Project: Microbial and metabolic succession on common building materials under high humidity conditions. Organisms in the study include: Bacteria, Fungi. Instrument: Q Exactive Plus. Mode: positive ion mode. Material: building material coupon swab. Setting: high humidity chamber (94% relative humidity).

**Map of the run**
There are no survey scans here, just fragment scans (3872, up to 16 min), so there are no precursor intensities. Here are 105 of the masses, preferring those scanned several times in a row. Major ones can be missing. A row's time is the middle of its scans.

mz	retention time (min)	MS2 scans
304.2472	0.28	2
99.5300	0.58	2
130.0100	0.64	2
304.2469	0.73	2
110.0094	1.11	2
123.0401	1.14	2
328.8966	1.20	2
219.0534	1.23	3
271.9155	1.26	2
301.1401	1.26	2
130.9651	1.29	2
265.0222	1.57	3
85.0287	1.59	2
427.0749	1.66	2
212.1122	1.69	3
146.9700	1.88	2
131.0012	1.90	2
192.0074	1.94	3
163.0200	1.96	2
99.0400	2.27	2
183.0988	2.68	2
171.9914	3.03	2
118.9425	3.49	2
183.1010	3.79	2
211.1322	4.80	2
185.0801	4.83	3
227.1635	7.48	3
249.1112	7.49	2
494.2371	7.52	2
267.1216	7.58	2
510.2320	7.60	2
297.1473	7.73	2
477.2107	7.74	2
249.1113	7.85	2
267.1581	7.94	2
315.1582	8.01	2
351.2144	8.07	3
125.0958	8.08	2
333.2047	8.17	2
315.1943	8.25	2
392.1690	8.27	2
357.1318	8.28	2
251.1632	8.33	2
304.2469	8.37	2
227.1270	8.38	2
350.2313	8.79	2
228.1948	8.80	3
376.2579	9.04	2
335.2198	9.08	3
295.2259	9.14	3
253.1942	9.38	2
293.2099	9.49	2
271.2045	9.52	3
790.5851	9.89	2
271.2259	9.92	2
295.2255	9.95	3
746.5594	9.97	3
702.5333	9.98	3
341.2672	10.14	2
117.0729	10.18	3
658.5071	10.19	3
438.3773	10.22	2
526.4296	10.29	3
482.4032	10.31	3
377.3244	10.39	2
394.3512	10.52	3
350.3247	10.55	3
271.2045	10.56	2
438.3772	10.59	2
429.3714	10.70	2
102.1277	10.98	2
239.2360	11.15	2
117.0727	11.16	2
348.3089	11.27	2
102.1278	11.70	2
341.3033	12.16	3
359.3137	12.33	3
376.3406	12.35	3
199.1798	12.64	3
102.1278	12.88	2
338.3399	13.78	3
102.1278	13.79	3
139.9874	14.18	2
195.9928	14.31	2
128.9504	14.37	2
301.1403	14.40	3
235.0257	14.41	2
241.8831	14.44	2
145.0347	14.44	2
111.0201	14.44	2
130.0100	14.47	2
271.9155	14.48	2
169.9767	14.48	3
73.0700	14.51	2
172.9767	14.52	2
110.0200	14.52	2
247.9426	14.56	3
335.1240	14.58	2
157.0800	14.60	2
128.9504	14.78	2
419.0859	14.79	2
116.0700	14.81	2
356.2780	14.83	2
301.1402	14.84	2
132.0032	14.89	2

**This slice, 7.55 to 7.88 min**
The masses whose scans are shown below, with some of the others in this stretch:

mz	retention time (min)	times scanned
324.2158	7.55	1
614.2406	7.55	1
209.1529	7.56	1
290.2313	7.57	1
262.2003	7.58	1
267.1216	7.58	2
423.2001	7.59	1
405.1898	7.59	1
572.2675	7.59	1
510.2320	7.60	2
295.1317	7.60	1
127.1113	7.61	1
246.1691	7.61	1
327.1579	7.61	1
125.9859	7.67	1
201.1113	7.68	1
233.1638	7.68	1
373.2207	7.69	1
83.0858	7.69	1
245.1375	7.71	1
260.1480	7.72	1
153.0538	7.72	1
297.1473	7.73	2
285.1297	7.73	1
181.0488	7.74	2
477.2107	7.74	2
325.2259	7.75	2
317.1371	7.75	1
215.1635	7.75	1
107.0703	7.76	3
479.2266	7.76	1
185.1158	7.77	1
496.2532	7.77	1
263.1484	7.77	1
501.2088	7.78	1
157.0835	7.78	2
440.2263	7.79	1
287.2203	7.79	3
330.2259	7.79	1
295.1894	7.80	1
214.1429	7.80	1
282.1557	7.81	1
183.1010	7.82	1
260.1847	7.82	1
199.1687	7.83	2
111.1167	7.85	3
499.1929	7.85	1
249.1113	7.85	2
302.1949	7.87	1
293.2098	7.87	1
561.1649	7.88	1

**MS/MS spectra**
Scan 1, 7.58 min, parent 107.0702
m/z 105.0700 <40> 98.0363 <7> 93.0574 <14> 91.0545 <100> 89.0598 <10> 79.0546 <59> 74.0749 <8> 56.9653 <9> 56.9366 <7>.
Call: Ion formula C4H11O3+; adduct and structure open. Much of the strong signal is not assigned to this ion.

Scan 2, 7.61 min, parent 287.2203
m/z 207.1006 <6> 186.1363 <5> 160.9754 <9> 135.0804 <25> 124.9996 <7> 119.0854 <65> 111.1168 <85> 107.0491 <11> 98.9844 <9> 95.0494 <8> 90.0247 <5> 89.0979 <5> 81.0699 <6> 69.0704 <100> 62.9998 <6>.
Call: [M+H]+ of C16H30O4, probably 2,2,4-Trimethyl-1,3-pentadienol diisobutyrate, CC(C)C(=O)OCC(C)(C)C(OC(=O)C(C)C)C(C)C.
Peak formulas, by exact mass:
- 135.0804 = C9H11O+
- 119.0854 = C9H11+
- 111.1168 = C8H15+
- 107.0491 = C7H7O+
- 95.0494 = C6H7O+
- 81.0699 = C6H9+
- 69.0704 = C5H9+
Chance of each structure for C16H30O4 [M+H]+:
- 2,2,4-Trimethyl-1,3-pentadienol diisobutyrate, CC(C)C(=O)OCC(C)(C)C(OC(=O)C(C)C)C(C)C (79%)
- none of these (21%)

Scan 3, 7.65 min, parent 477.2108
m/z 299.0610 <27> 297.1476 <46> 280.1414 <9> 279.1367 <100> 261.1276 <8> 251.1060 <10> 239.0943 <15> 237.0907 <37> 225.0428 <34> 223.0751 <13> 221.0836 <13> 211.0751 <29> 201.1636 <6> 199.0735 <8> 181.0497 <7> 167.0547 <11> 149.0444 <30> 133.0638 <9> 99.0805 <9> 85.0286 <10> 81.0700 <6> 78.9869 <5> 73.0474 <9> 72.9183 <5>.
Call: Ion formula probably C25H33O9+.
Peak formulas, by exact mass:
- 297.1476 = C19H21O3+
- 279.1367 = C19H19O2+
- 261.1276 = C19H17O+
- 251.1060 = C17H15O2+
- 237.0907 = C16H13O2+
- 223.0751 = C15H11O2+
- 211.0751 = C14H11O2+
- 201.1636 = C15H21+
- 181.0497 = C9H9O4+
- 167.0547 = C5H11O6+
- 149.0444 = C5H9O5+
- 133.0638 = C9H9O+
- 99.0805 = C6H11O+
- 85.0286 = C4H5O2+
- 81.0700 = C6H9+
Chance of each structure for C25H32O9 [M+H]+:
- OCC1OC(OC2CCc3ccc(O)c(c3)-c3cc(ccc3O)CCC(O)C2)C(O)C(O)C1O (14%)
- none of these (86%)

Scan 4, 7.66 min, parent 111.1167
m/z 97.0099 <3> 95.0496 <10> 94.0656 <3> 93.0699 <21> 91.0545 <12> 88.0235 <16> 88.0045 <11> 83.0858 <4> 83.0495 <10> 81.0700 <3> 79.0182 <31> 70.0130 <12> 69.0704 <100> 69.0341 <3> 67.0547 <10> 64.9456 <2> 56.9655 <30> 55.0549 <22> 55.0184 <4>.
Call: Ion formula C8H15+; adduct and structure open. This scan alone may not settle the call.

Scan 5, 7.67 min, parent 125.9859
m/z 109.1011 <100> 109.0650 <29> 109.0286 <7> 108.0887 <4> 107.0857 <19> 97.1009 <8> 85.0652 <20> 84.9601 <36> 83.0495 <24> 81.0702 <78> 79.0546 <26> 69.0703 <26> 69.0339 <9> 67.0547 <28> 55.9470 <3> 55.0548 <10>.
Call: Likely calcium adduct ion: CaC3H4NO2+. This scan alone may not settle the call.

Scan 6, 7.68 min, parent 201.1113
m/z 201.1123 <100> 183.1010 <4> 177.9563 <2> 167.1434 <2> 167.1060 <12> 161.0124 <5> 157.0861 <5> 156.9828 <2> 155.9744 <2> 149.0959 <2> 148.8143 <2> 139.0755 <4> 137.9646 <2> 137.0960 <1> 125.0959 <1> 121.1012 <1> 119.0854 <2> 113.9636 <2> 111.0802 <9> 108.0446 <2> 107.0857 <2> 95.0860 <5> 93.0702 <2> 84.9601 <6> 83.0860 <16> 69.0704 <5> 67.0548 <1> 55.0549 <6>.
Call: Ion formula C10H17O4+; adduct and structure open.
Peak formulas, by exact mass:
- 201.1123 = C10H17O4+ (precursor)
- 183.1010 = C10H15O3+ (loss of H2O)
- 157.0861 = C8H13O3+ (loss of C2H4O)
- 139.0755 = C8H11O2+ (loss of C2H6O2)
- 137.0960 = C9H13O+ (loss of CH2O2 + H2O)
- 125.0959 = C8H13O+ (loss of C2H4O3)
- 121.1012 = C9H13+ (loss of CH4O4)
- 119.0854 = C9H11+
- 111.0802 = C7H11O+ (loss of C3H6O3)
- 107.0857 = C8H11+ (loss of C2H6O4)
- 95.0860 = C7H11+
- 93.0702 = C7H9+
- 83.0860 = C6H11+
- 69.0704 = C5H9+
- 67.0548 = C5H7+
- 55.0549 = C4H7+

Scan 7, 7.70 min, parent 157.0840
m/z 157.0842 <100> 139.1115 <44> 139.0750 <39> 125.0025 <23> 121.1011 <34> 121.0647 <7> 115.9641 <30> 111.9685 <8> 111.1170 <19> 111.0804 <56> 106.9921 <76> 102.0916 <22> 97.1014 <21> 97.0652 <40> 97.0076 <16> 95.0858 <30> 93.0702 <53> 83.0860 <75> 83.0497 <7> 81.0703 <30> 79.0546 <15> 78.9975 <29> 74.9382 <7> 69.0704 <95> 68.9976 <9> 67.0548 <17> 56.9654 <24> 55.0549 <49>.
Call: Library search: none. No formula scored well. Neutral losses: H2O to 139.0750. Small ions: 111.0804 C7H11O+, 83.0497 C5H7O+.

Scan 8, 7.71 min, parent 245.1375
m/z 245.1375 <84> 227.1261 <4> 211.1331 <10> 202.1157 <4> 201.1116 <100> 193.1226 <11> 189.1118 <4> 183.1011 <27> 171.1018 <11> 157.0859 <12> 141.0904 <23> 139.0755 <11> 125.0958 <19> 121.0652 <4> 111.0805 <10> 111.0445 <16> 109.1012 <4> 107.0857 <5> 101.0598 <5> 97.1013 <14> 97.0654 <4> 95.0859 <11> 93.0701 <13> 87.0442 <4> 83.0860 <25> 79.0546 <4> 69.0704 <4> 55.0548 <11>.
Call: Ion formula probably C12H21O5+.
Peak formulas, by exact mass:
- 245.1375 = C12H21O5+ (precursor)
- 201.1116 = C10H17O4+ (loss of C2H4O)
- 189.1118 = C9H17O4+ (loss of C3H4O)
- 183.1011 = C10H15O3+ (loss of C2H6O2)
- 171.1018 = C9H15O3+ (loss of C3H6O2)
- 157.0859 = C8H13O3+ (loss of C4H8O2)
- 141.0904 = C8H13O2+
- 139.0755 = C8H11O2+
- 125.0958 = C8H13O+
- 111.0805 = C7H11O+
- 111.0445 = C6H7O2+
- 109.1012 = C8H13+
- 107.0857 = C8H11+
- 101.0598 = C5H9O2+
- 97.1013 = C7H13+
- 95.0859 = C7H11+
- 93.0701 = C7H9+
- 83.0860 = C6H11+
- 55.0548 = C4H7+

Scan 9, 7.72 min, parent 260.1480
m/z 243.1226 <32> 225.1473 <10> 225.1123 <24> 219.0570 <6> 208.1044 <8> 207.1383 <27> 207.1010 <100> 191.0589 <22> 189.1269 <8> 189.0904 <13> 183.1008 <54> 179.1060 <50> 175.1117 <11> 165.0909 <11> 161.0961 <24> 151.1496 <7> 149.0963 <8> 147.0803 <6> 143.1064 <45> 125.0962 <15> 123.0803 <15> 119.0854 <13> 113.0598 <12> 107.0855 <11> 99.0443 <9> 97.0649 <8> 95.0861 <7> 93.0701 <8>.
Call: Ion formula C12H22NO5+; adduct and structure open.
Peak formulas, by exact mass:
- 243.1226 = C12H19O5+ (loss of NH3)
- 225.1123 = C12H17O4+ (loss of H2O + NH3)
- 207.1010 = C12H15O3+ (loss of 2 H2O + NH3)
- 189.0904 = C12H13O2+
- 183.1008 = C10H15O3+ (loss of C2H7NO2)
- 179.1060 = C11H15O2+
- 165.0909 = C10H13O2+
- 161.0961 = C11H13O+
- 149.0963 = C10H13O+
- 147.0803 = C10H11O+
- 143.1064 = C8H15O2+
- 125.0962 = C8H13O+
- 123.0803 = C8H11O+
- 119.0854 = C9H11+
- 113.0598 = C6H9O2+
- 107.0855 = C8H11+
- 99.0443 = C5H7O2+
- 97.0649 = C6H9O+
- 95.0861 = C7H11+
- 93.0701 = C7H9+

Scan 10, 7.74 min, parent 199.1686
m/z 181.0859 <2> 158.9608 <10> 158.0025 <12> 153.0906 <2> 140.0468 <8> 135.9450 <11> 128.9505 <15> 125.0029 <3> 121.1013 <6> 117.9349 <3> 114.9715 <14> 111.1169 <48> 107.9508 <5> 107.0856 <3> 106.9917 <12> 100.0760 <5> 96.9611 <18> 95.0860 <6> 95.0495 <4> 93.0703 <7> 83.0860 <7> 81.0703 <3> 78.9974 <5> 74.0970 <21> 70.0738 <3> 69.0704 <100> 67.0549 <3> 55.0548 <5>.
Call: Ion formula probably C12H23O2+. This scan alone may not settle the call.
Peak formulas, by exact mass:
- 121.1013 = C9H13+
- 111.1169 = C8H15+ (loss of C4H8O2)
- 95.0860 = C7H11+
- 95.0495 = C6H7O+
- 93.0703 = C7H9+
- 83.0860 = C6H11+
- 69.0704 = C5H9+
- 55.0548 = C4H7+

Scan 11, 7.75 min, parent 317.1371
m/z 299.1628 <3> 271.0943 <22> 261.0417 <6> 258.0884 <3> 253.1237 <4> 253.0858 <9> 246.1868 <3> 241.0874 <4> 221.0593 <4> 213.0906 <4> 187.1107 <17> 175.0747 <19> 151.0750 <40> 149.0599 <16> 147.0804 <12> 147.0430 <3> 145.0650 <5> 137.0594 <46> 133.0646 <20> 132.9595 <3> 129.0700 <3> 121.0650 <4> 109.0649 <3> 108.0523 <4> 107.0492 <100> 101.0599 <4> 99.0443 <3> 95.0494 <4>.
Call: Ion C18H21O5+, likely [M+H]+ of C18H20O5; structure open.
Peak formulas, by exact mass:
- 253.0858 = C16H13O3+
- 221.0593 = C15H9O2+
- 213.0906 = C14H13O2+
- 187.1107 = C13H15O+
- 175.0747 = C11H11O2+
- 151.0750 = C9H11O2+
- 149.0599 = C9H9O2+
- 147.0804 = C10H11O+
- 145.0650 = C10H9O+
- 137.0594 = C8H9O2+
- 133.0646 = C9H9O+
- 121.0650 = C8H9O+
- 107.0492 = C7H7O+
- 101.0599 = C5H9O2+
- 95.0494 = C6H7O+

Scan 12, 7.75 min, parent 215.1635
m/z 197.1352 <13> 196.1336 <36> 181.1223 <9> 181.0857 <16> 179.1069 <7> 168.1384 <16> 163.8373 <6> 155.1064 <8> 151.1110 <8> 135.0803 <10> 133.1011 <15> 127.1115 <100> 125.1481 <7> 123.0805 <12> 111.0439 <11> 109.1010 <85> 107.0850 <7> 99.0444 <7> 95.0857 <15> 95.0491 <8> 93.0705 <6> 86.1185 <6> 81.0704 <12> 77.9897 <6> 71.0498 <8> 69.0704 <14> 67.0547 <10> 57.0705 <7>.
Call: Ion C12H23O3+, likely [M+H]+ of C12H22O3; structure open.
Peak formulas, by exact mass:
- 181.1223 = C11H17O2+
- 155.1064 = C9H15O2+ (loss of C3H8O)
- 151.1110 = C10H15O+
- 135.0803 = C9H11O+
- 133.1011 = C10H13+
- 127.1115 = C8H15O+ (loss of C4H8O2)
- 111.0439 = C6H7O2+
- 109.1010 = C8H13+
- 107.0850 = C8H11+
- 99.0444 = C5H7O2+
- 95.0857 = C7H11+
- 95.0491 = C6H7O+
- 93.0705 = C7H9+
- 81.0704 = C6H9+
- 71.0498 = C4H7O+
- 69.0704 = C5H9+
- 67.0547 = C5H7+
- 57.0705 = C4H9+

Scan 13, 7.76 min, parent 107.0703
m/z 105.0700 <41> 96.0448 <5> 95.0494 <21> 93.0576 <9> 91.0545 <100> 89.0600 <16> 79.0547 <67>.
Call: Ion formula C4H11O3+; adduct and structure open. This scan alone may not settle the call.

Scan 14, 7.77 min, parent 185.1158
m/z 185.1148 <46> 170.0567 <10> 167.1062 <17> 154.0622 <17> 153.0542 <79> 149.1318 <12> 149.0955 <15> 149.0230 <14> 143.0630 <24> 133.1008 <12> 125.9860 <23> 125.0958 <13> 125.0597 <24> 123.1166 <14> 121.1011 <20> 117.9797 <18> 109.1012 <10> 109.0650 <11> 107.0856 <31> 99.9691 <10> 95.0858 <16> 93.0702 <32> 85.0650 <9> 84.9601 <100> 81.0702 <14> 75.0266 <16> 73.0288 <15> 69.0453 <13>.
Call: Ion formula C10H17O3+; adduct and structure open. This scan alone may not settle the call.

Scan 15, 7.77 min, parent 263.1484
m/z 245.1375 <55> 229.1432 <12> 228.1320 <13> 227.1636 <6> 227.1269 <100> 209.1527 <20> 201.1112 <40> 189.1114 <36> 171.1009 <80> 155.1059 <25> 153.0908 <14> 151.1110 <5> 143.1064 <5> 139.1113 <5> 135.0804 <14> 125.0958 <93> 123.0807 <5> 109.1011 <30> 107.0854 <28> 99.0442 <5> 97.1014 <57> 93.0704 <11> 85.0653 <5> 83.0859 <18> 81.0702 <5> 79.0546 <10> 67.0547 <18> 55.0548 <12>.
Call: Probably MG 9:1;O2, C12H22O6, as [M+H]+.
Peak formulas, by exact mass:
- 245.1375 = C12H21O5+ (loss of H2O)
- 227.1269 = C12H19O4+ (loss of 2 H2O)
- 201.1112 = C10H17O4+ (loss of C2H6O2)
- 189.1114 = C9H17O4+ (loss of C3H6O2)
- 171.1009 = C9H15O3+ (loss of C3H8O3)
- 155.1059 = C9H15O2+
- 153.0908 = C9H13O2+
- 151.1110 = C10H15O+
- 143.1064 = C8H15O2+
- 139.1113 = C9H15O+
- 135.0804 = C9H11O+
- 125.0958 = C8H13O+
- 123.0807 = C8H11O+
- 109.1011 = C8H13+
- 107.0854 = C8H11+
- 99.0442 = C5H7O2+
- 97.1014 = C7H13+
- 93.0704 = C7H9+
- 85.0653 = C5H9O+
- 83.0859 = C6H11+
- 81.0702 = C6H9+
- 79.0546 = C6H7+
- 67.0547 = C5H7+
- 55.0548 = C4H7+

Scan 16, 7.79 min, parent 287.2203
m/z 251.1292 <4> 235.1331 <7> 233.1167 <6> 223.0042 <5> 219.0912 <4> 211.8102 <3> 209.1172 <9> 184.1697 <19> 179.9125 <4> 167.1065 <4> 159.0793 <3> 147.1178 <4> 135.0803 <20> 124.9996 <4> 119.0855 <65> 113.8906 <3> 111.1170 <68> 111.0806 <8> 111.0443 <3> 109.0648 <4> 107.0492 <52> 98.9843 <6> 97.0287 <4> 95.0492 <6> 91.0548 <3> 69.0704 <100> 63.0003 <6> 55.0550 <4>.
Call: [M+H]+ of C16H30O4, probably 2,2,4-Trimethyl-1,3-pentadienol diisobutyrate, CC(C)C(=O)OCC(C)(C)C(OC(=O)C(C)C)C(C)C.
Peak formulas, by exact mass:
- 135.0803 = C9H11O+
- 119.0855 = C9H11+
- 111.1170 = C8H15+
- 111.0806 = C7H11O+
- 107.0492 = C7H7O+
- 95.0492 = C6H7O+
- 69.0704 = C5H9+
Chance of each structure for C16H30O4 [M+H]+:
- 2,2,4-Trimethyl-1,3-pentadienol diisobutyrate, CC(C)C(=O)OCC(C)(C)C(OC(=O)C(C)C)C(C)C (78%)
- none of these (22%)

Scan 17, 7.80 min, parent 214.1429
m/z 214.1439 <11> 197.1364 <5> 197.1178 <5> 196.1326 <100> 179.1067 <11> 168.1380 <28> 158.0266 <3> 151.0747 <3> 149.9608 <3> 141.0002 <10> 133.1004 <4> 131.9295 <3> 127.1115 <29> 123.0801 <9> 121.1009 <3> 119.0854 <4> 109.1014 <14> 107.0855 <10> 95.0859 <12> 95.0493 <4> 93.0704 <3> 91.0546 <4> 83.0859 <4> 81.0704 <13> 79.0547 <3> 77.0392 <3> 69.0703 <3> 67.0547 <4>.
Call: Ion formula C11H20NO3+; adduct and structure open.
Peak formulas, by exact mass:
- 214.1439 = C11H20NO3+ (precursor)
- 197.1178 = C11H17O3+ (loss of NH3)
- 196.1326 = C11H18NO2+ (loss of H2O)
- 179.1067 = C11H15O2+ (loss of H2O + NH3)
- 168.1380 = C10H18NO+ (loss of CH2O2)
- 133.1004 = C10H13+
- 127.1115 = C8H15O+ (loss of C3H5NO2)
- 123.0801 = C8H11O+ (loss of C3H9NO2)
- 119.0854 = C9H11+
- 109.1014 = C8H13+
- 107.0855 = C8H11+
- 95.0859 = C7H11+
- 81.0704 = C6H9+

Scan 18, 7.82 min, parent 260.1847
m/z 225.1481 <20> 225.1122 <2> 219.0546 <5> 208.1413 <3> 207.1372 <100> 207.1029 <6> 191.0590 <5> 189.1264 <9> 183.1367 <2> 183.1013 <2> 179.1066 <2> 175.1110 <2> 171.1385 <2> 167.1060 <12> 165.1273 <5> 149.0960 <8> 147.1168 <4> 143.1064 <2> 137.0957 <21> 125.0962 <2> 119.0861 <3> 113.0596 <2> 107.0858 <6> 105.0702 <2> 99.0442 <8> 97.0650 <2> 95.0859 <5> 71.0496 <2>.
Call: Ion C13H26NO4+, likely [M+NH4]+ of C13H22O4; structure open.
Peak formulas, by exact mass:
- 225.1481 = C13H21O3+ (loss of H2O + NH3)
- 207.1372 = C13H19O2+ (loss of 2 H2O + NH3)
- 189.1264 = C13H17O+
- 167.1060 = C10H15O2+
- 165.1273 = C11H17O+
- 149.0960 = C10H13O+
- 147.1168 = C11H15+
- 137.0957 = C9H13O+
- 107.0858 = C8H11+
- 99.0442 = C5H7O2+
- 95.0859 = C7H11+

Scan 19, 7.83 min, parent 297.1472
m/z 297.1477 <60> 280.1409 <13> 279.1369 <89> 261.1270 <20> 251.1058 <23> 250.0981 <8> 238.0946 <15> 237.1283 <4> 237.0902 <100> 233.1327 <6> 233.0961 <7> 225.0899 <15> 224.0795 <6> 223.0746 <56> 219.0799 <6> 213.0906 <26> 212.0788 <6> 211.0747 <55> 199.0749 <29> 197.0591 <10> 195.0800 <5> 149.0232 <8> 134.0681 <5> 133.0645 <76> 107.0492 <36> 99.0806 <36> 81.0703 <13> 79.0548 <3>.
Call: Ion formula C19H21O3+; adduct and structure open. Class: Diarylheptanoids.
Peak formulas, by exact mass:
- 297.1477 = C19H21O3+ (precursor)
- 279.1369 = C19H19O2+ (loss of H2O)
- 261.1270 = C19H17O+ (loss of 2 H2O)
- 251.1058 = C17H15O2+ (loss of C2H6O)
- 237.1283 = C17H17O+ (loss of C2H4O2)
- 237.0902 = C16H13O2+ (loss of C3H8O)
- 233.1327 = C18H17+ (loss of CH2O2 + H2O)
- 233.0961 = C17H13O+
- 225.0899 = C15H13O2+ (loss of C4H8O)
- 223.0746 = C15H11O2+ (loss of C4H10O)
- 219.0799 = C16H11O+
- 213.0906 = C14H13O2+ (loss of C5H8O)
- 211.0747 = C14H11O2+ (loss of C5H10O)
- 199.0749 = C13H11O2+ (loss of C6H10O)
- 197.0591 = C13H9O2+
- 195.0800 = C14H11O+
- 149.0232 = C8H5O3+
- 133.0645 = C9H9O+
- 107.0492 = C7H7O+
- 99.0806 = C6H11O+
- 81.0703 = C6H9+

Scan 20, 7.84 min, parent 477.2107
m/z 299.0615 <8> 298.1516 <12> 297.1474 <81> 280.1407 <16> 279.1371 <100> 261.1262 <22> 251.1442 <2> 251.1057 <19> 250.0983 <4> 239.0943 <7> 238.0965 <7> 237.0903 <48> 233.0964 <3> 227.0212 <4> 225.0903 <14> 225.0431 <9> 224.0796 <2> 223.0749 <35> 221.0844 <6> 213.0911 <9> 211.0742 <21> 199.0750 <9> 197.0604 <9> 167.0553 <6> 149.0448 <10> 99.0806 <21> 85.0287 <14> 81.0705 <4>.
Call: Ion C25H33O9+, likely [M+H]+ of C25H32O9; structure open.
Peak formulas, by exact mass:
- 297.1474 = C19H21O3+
- 279.1371 = C19H19O2+
- 261.1262 = C19H17O+
- 251.1057 = C17H15O2+
- 237.0903 = C16H13O2+
- 225.0903 = C15H13O2+
- 223.0749 = C15H11O2+
- 213.0911 = C14H13O2+
- 211.0742 = C14H11O2+
- 199.0750 = C13H11O2+
- 197.0604 = C13H9O2+
- 167.0553 = C5H11O6+
- 149.0448 = C5H9O5+
- 99.0806 = C6H11O+
- 85.0287 = C4H5O2+

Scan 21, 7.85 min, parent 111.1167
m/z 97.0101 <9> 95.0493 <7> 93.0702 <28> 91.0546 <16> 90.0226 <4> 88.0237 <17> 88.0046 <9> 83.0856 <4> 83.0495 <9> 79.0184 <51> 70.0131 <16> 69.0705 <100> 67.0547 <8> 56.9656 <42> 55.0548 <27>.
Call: Ion formula C8H15+; adduct and structure open. This scan alone may not settle the call.

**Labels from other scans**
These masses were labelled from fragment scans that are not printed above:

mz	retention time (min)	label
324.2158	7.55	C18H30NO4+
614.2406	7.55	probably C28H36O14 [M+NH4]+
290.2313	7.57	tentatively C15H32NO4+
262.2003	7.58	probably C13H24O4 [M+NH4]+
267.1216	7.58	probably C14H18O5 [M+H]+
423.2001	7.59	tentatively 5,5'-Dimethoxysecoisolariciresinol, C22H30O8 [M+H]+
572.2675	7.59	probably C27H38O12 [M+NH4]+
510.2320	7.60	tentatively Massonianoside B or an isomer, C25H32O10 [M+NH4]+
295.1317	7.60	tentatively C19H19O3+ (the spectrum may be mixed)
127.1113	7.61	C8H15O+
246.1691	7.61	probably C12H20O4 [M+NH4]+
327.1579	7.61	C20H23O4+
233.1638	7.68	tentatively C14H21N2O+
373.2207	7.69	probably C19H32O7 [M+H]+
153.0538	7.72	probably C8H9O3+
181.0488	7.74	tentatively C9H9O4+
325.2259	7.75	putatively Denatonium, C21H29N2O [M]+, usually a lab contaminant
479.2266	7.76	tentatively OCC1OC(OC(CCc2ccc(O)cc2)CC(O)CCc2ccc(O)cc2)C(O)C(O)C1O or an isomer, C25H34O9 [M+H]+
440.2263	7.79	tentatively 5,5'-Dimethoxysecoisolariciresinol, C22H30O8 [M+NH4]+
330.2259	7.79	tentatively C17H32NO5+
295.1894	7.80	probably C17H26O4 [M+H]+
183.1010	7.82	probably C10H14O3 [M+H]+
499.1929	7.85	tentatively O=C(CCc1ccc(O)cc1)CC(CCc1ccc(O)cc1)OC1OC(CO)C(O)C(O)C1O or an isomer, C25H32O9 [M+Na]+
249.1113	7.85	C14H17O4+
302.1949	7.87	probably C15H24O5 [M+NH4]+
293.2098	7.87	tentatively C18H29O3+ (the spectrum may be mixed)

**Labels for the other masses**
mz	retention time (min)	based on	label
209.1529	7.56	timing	probably [M+H-2H2O]+ of the molecule that gives 262.2003 (C13H24O4)
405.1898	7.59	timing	probably [M+H-H2O]+ of the molecule that gives 423.2001 (tentatively 5,5'-Dimethoxysecoisolariciresinol)
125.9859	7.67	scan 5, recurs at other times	probably a calcium adduct ion (perhaps background, or a peak's tail)
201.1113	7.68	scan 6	C10H17O4+
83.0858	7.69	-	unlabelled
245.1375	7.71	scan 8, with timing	probably [M+H-H2O]+ of the molecule that gives 263.1484 (likely MG 9:1;O2)
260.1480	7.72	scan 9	C12H22NO5+
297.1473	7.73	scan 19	C19H21O3+
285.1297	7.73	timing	probably [M+Na]+ of the molecule that gives 263.1484 (likely MG 9:1;O2)
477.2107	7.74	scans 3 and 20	probably C25H32O9 [M+H]+
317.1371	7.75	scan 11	probably C18H20O5 [M+H]+
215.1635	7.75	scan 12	probably C12H22O3 [M+H]+
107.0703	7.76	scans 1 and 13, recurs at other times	probably C4H11O3+ (the spectrum may be mixed) (perhaps background, or a peak's tail)
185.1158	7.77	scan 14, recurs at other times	probably C10H17O3+ (perhaps background, or a peak's tail)
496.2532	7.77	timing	probably [M+NH4]+ of the molecule that gives 479.2266 (C25H34O9)
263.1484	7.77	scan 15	likely MG 9:1;O2, C12H22O6 [M+H]+
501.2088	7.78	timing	probably [M+Na]+ of the molecule that gives 479.2266 (C25H34O9)
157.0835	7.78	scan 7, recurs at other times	unlabelled (perhaps background, or a peak's tail)
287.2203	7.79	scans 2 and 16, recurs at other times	likely 2,2,4-Trimethyl-1,3-pentadienol diisobutyrate, C16H30O4 [M+H]+, usually a lab contaminant (perhaps background, or a peak's tail)
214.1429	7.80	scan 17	C11H20NO3+
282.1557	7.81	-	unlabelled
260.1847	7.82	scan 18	probably C13H22O4 [M+NH4]+
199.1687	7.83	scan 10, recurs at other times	tentatively C12H23O2+ (perhaps background, or a peak's tail)
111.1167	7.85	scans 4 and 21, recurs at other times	probably C8H15+ (perhaps background, or a peak's tail)
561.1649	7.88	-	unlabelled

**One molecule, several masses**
- At 7.58 min, 2 masses probably come from one molecule, C13H24O4: 262.2003 [M+NH4]+ and 209.1529 [M+H-2H2O]+.
- At 7.59 min, 2 masses probably come from one molecule, tentatively 5,5'-Dimethoxysecoisolariciresinol (C22H30O8): 423.2001 [M+H]+ and 405.1898 [M+H-H2O]+.
- At 7.76 min, 3 masses probably come from one molecule, tentatively OCC1OC(OC(CCc2ccc(O)cc2)CC(O)CCc2ccc(O)cc2)C(O)C(O)C1O or an isomer (C25H34O9): 479.2266 [M+H]+, 501.2088 [M+Na]+ and 496.2532 [M+NH4]+.
- At 7.77 min, 3 masses probably come from one molecule, likely MG 9:1;O2 (C12H22O6): 263.1484 [M+H]+, 285.1297 [M+Na]+ and 245.1375 [M+H-H2O]+.